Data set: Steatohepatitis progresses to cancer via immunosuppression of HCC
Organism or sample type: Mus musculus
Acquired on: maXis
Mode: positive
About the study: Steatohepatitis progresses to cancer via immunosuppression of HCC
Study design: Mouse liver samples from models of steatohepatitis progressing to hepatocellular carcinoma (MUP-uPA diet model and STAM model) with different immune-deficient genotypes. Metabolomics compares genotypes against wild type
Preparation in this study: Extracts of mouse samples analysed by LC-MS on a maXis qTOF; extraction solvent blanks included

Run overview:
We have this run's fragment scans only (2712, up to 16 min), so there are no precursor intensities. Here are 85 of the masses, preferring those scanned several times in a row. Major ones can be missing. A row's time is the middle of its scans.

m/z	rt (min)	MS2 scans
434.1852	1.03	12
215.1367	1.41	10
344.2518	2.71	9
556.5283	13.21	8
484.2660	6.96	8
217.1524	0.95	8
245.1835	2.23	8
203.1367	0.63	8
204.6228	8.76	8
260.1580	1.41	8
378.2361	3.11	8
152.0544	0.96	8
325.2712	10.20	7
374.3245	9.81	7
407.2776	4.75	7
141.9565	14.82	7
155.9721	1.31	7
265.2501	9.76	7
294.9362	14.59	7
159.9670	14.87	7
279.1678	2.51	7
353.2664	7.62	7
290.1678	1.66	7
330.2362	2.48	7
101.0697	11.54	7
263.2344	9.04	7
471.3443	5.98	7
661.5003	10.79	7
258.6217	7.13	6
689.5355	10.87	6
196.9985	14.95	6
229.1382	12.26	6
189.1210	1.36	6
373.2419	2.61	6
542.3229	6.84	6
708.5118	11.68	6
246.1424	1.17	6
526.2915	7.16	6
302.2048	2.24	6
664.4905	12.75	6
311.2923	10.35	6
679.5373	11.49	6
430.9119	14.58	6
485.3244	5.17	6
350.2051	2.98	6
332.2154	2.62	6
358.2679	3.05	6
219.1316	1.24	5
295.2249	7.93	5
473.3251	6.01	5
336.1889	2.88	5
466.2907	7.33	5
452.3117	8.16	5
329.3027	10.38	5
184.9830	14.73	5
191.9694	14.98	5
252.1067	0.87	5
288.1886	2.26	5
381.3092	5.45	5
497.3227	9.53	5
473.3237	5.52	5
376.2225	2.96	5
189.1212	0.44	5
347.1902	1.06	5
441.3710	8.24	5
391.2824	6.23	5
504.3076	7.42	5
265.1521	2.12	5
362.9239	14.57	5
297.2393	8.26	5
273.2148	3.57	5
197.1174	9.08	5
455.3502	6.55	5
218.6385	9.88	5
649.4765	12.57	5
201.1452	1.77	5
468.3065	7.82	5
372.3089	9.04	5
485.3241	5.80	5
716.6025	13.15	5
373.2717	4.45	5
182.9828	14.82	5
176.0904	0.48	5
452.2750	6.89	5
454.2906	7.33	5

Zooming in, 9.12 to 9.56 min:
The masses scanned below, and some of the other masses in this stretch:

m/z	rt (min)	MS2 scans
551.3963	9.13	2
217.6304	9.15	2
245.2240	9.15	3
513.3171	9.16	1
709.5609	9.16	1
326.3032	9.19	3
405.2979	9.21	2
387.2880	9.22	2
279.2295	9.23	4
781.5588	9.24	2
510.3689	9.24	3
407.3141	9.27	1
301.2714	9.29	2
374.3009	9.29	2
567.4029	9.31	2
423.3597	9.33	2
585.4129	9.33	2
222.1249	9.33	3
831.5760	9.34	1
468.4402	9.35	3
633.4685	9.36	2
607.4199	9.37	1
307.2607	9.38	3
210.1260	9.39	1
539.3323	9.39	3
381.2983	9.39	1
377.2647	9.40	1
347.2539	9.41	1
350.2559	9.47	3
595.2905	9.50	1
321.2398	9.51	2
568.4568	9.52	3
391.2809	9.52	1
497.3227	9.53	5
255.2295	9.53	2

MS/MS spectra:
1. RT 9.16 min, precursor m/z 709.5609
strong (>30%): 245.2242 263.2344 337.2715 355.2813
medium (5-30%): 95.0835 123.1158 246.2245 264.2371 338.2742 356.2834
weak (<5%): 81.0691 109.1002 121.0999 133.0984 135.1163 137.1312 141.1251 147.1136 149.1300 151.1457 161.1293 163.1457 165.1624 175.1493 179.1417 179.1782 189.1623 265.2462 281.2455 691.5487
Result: Composition C42H77O8+; not identified further.
Assigned peaks: 355.2813 C21H39O4+ | 337.2715 C21H37O3+ | 263.2344 C18H31O+ | 245.2242 C18H29+ | 179.1782 C13H23+ | 163.1457 C12H19+ | 123.1158 C9H15+ | 121.0999 C9H13+ | 95.0835 C7H11+

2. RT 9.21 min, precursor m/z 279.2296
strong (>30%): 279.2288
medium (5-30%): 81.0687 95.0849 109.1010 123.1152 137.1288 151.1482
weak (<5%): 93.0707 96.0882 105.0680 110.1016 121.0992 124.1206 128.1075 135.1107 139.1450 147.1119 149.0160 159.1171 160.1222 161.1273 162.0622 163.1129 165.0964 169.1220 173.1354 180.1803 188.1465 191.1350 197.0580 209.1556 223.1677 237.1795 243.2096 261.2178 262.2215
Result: Composition C18H31O2+; not identified further. Likely class: Fatty Acyls. May be an in-source fragment.
Assigned peaks: 279.2288 C18H31O2+ (precursor) | 261.2178 C18H29O+ (loss of H2O) | 243.2096 C18H27+ (loss of 2 H2O) | 223.1677 C14H23O2+ (loss of C4H8) | 169.1220 C10H17O2+ | 151.1482 C11H19+ | 123.1152 C9H15+ | 121.0992 C9H13+ | 109.1010 C8H13+ | 105.0680 C8H9+ | 95.0849 C7H11+ | 81.0687 C6H9+

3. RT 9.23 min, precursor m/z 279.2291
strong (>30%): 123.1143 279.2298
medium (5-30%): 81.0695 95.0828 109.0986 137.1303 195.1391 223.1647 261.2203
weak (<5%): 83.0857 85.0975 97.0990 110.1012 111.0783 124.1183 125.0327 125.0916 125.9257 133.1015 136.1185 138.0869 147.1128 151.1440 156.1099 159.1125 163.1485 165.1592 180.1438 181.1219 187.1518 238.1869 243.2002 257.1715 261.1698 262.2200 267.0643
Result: Composition C18H31O2+; not identified further. May be an in-source fragment.
Assigned peaks: 279.2298 C18H31O2+ (precursor) | 261.2203 C18H29O+ (loss of H2O) | 181.1219 C11H17O2+ (loss of C7H14) | 137.1303 C10H17+ | 133.1015 C10H13+ | 123.1143 C9H15+ | 111.0783 C7H11O+ | 109.0986 C8H13+ | 97.0990 C7H13+ | 83.0857 C6H11+ | 81.0695 C6H9+

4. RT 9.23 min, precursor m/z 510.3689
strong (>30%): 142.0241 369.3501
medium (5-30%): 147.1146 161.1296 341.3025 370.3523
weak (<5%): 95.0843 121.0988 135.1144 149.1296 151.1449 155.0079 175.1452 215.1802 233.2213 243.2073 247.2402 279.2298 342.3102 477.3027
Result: [M+H]+ of C29H52NO4P; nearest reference CC(C)CCCC(C)C1CCC2C3CC=C4CC(OP(=O)(O)OCCN)CCC4(C)C3CCC12C, or a close isomer.
Assigned peaks: 369.3501 C27H45+ | 247.2402 C18H31+ | 243.2073 C18H27+ | 175.1452 C13H19+ | 161.1296 C12H17+ | 149.1296 C11H17+ | 147.1146 C11H15+ | 142.0241 C2H9NO4P+ | 135.1144 C10H15+ | 121.0988 C9H13+ | 95.0843 C7H11+

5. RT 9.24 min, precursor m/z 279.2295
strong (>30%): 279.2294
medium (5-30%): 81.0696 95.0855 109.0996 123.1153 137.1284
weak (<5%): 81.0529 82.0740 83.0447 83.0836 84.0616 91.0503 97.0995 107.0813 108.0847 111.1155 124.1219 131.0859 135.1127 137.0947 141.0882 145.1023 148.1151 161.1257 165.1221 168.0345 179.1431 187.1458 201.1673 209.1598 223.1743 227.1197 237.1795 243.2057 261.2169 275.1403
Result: Composition C18H31O2+; not identified further. Likely class: Fatty Acyls. May be an in-source fragment.
Assigned peaks: 279.2294 C18H31O2+ (precursor) | 261.2169 C18H29O+ (loss of H2O) | 179.1431 C12H19O+ | 141.0882 C8H13O2+ | 137.0947 C9H13O+ | 131.0859 C10H11+ | 123.1153 C9H15+ | 111.1155 C8H15+ | 109.0996 C8H13+ | 97.0995 C7H13+ | 95.0855 C7H11+ | 83.0836 C6H11+ | 81.0696 C6H9+

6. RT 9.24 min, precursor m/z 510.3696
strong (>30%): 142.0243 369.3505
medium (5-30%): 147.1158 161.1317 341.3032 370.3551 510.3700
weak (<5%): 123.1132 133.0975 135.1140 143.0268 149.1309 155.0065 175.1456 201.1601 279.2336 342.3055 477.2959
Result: C29H52NO4P, [M+H]+: CC(C)CCCC(C)C1CCC2C3CC=C4CC(OP(=O)(O)OCCN)CCC4(C)C3CCC12C or an isomer (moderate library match).
Assigned peaks: 510.3700 C29H53NO4P+ (precursor) | 369.3505 C27H45+ | 201.1601 C15H21+ | 175.1456 C13H19+ | 161.1317 C12H17+ | 149.1309 C11H17+ | 147.1158 C11H15+ | 142.0243 C2H9NO4P+ | 135.1140 C10H15+

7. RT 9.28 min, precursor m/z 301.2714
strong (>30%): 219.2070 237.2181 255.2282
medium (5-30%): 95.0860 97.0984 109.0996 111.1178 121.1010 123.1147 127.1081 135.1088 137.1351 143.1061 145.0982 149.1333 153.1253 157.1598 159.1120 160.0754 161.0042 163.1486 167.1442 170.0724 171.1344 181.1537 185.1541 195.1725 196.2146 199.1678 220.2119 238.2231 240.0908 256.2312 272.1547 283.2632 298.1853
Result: C18H37O3+; most likely C18H36O3 as [M+H]+. No structure assigned. Likely class: Fatty Acyls.
Assigned peaks: 283.2632 C18H35O2+ (loss of H2O) | 255.2282 C16H31O2+ (loss of C2H6O) | 237.2181 C16H29O+ | 219.2070 C16H27+ | 199.1678 C12H23O2+ | 153.1253 C10H17O+ | 143.1061 C8H15O2+ | 123.1147 C9H15+ | 121.1010 C9H13+ | 109.0996 C8H13+ | 95.0860 C7H11+
Candidates for C18H36O3 [M+H]+, with the chance of each: ethyl 10-hydroxyhexadecanoate, CCCCCCC(O)CCCCCCCCC(=O)OCC, p=0.06 | ethyl 11-hydroxyhexadecanoate, CCCCCC(O)CCCCCCCCCC(=O)OCC, p=0.05 | ethyl 16-hydroxyhexadecanoate, CCOC(=O)CCCCCCCCCCCCCCCO, p=0.04 | other, p=0.85

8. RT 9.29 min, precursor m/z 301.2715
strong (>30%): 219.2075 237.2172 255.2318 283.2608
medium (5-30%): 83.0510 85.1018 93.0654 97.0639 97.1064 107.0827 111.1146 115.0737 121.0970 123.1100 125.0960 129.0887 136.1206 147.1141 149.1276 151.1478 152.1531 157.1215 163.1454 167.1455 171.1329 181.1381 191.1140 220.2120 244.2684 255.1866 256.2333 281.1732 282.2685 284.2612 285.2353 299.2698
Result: Composition C18H37O3+; not identified further.
Assigned peaks: 283.2608 C18H35O2+ (loss of H2O) | 255.2318 C16H31O2+ (loss of C2H6O) | 237.2172 C16H29O+ | 219.2075 C16H27+ | 163.1454 C12H19+ | 157.1215 C9H17O2+ | 151.1478 C11H19+ | 147.1141 C11H15+ | 129.0887 C7H13O2+ | 125.0960 C8H13O+ | 115.0737 C6H11O2+ | 111.1146 C8H15+ | 97.0639 C6H9O+ | 85.1018 C6H13+
Candidates for C18H36O3 [M+H]+, with the chance of each: 7-hydroxyoctadecanoic acid, CCCCCCCCCCCC(O)CCCCCC(=O)O, p=0.06 | methyl (7R)-7-methoxyhexadecanoate, CCCCCCCCCC(CCCCCC(=O)OC)OC, p=0.04 | methyl 9-methoxyhexadecanoate, CCCCCCCC(CCCCCCCC(=O)OC)OC, p=0.03 | methyl (6R)-6-methoxyhexadecanoate, CCCCCCCCCCC(CCCCC(=O)OC)OC, p=0.03 | other, p=0.84

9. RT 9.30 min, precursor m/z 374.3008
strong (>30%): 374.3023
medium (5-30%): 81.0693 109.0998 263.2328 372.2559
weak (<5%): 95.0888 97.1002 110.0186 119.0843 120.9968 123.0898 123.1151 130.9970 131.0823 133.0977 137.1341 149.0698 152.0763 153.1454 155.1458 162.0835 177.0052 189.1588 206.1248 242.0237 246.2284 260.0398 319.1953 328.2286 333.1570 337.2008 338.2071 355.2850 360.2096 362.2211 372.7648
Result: Best ion formula, uncertain: C22H41NNaO2+. This ion alone may not settle the call.

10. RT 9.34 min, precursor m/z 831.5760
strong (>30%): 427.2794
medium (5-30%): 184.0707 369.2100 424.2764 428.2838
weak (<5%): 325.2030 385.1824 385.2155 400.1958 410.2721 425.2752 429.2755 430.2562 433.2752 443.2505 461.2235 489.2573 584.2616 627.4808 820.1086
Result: Best ion formula, uncertain: C50H80NaO8+.

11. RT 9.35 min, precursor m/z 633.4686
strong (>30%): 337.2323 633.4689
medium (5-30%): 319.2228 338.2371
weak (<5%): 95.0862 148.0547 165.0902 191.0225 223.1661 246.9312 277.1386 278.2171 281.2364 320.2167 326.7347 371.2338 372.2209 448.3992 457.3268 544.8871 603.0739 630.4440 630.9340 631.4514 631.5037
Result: Composition C36H66NaO7+; not identified further.

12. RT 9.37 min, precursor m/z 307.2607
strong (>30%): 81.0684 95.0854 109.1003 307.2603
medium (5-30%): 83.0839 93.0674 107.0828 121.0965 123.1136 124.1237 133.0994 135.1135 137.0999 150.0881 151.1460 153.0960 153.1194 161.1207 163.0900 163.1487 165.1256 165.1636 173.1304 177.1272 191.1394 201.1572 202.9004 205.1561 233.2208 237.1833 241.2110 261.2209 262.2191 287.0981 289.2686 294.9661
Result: Composition C20H35O2+; not identified further.
Assigned peaks: 307.2603 C20H35O2+ (precursor) | 261.2209 C18H29O+ (loss of C2H6O) | 237.1833 C15H25O2+ (loss of C5H10) | 205.1561 C14H21O+ | 191.1394 C13H19O+ | 177.1272 C12H17O+ | 165.1636 C12H21+ | 165.1256 C11H17O+ | 151.1460 C11H19+ | 133.0994 C10H13+ | 109.1003 C8H13+ | 95.0854 C7H11+ | 93.0674 C7H9+ | 83.0839 C6H11+ | 81.0684 C6H9+

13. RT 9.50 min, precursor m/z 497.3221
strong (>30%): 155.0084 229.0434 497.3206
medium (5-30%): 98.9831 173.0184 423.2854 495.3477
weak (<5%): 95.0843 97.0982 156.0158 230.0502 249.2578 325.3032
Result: Lipid LPG O-18:1 (C24H49O8P, [M+H]+); chains and positions are not fixed.
Assigned peaks: 497.3206 C24H50O8P+ (precursor) | 423.2854 C21H44O6P+ (loss of C3H6O2) | 229.0434 C6H14O7P+ | 173.0184 C3H10O6P+ | 155.0084 C3H8O5P+ | 98.9831 H4O4P+

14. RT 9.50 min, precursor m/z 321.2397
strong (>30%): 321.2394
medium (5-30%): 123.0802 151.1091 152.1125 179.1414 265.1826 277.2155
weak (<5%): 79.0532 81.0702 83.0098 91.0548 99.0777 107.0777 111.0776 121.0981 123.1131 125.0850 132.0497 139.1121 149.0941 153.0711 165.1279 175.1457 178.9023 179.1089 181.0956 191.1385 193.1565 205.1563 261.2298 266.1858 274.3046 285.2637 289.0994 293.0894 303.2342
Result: Composition C20H33O3+; not identified further.
Assigned peaks: 321.2394 C20H33O3+ (precursor) | 277.2155 C18H29O2+ (loss of C2H4O) | 205.1563 C14H21O+ | 193.1565 C13H21O+ | 179.1414 C12H19O+ | 175.1457 C13H19+ | 151.1091 C10H15O+ | 149.0941 C10H13O+ | 123.0802 C8H11O+ | 91.0548 C7H7+ | 81.0702 C6H9+ | 79.0532 C6H7+

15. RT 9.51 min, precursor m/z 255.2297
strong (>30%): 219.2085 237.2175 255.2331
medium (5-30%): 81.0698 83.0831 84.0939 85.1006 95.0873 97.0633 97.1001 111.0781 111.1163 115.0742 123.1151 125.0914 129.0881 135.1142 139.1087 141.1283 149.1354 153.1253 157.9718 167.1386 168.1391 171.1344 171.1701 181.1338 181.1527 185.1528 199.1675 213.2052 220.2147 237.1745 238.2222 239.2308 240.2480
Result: Composition C16H31O2+; not identified further.
Assigned peaks: 237.2175 C16H29O+ (loss of H2O) | 219.2085 C16H27+ (loss of 2 H2O) | 199.1675 C12H23O2+ (loss of C4H8) | 185.1528 C11H21O2+ (loss of C5H10) | 153.1253 C10H17O+ | 135.1142 C10H15+ | 123.1151 C9H15+ | 115.0742 C6H11O2+ | 111.1163 C8H15+ | 111.0781 C7H11O+ | 97.1001 C7H13+ | 97.0633 C6H9O+ | 85.1006 C6H13+ | 81.0698 C6H9+

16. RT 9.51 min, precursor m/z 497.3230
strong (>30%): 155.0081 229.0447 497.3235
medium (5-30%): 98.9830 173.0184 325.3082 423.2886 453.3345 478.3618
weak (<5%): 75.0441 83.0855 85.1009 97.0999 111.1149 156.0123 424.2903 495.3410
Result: Lipid LPG O-18:1 (C24H49O8P, [M+H]+); chains and positions are not fixed.
Assigned peaks: 497.3235 C24H50O8P+ (precursor) | 325.3082 C21H41O2+ | 229.0447 C6H14O7P+ | 173.0184 C3H10O6P+ | 155.0081 C3H8O5P+ | 98.9830 H4O4P+

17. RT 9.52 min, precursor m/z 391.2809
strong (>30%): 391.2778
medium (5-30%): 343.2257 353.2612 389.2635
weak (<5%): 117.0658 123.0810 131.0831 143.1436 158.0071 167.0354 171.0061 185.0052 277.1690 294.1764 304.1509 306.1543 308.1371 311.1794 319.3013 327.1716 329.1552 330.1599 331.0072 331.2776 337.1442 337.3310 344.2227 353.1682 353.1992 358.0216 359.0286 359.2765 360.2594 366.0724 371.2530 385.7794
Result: Best ion formula, uncertain: C22H40NaO4+. This ion alone may not settle the call.

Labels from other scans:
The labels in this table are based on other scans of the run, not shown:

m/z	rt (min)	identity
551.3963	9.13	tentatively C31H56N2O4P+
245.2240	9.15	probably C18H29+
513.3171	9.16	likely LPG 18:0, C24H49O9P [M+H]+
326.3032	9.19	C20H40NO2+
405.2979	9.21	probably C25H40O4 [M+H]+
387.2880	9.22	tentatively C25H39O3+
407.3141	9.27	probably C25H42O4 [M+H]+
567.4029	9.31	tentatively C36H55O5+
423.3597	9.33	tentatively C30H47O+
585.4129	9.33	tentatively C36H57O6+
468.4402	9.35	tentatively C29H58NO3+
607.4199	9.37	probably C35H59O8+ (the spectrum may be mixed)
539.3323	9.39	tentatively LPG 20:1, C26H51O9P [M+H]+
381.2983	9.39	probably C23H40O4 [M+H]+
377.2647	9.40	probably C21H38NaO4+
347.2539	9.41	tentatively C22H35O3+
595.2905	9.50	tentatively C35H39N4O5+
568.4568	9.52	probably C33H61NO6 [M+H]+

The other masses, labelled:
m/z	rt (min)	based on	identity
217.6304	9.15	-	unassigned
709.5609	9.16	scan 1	C42H77O8+
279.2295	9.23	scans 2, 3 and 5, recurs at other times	C18H31O2+ (perhaps background, or a peak's tail)
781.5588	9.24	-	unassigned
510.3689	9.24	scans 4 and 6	tentatively CC(C)CCCC(C)C1CCC2C3CC=C4CC(OP(=O)(O)OCCN)CCC4(C)C3CCC12C or an isomer, C29H52NO4P [M+H]+
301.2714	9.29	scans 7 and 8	probably C18H36O3 [M+H]+
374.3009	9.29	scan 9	tentatively C22H41NNaO2+
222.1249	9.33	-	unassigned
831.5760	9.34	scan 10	tentatively C50H80NaO8+
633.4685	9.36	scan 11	C36H66NaO7+
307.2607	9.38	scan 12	C20H35O2+
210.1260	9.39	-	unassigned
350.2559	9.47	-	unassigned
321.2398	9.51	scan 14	C20H33O3+
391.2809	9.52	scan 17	tentatively C22H40NaO4+
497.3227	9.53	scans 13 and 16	LPG O-18:1, C24H49O8P [M+H]+
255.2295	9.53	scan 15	C16H31O2+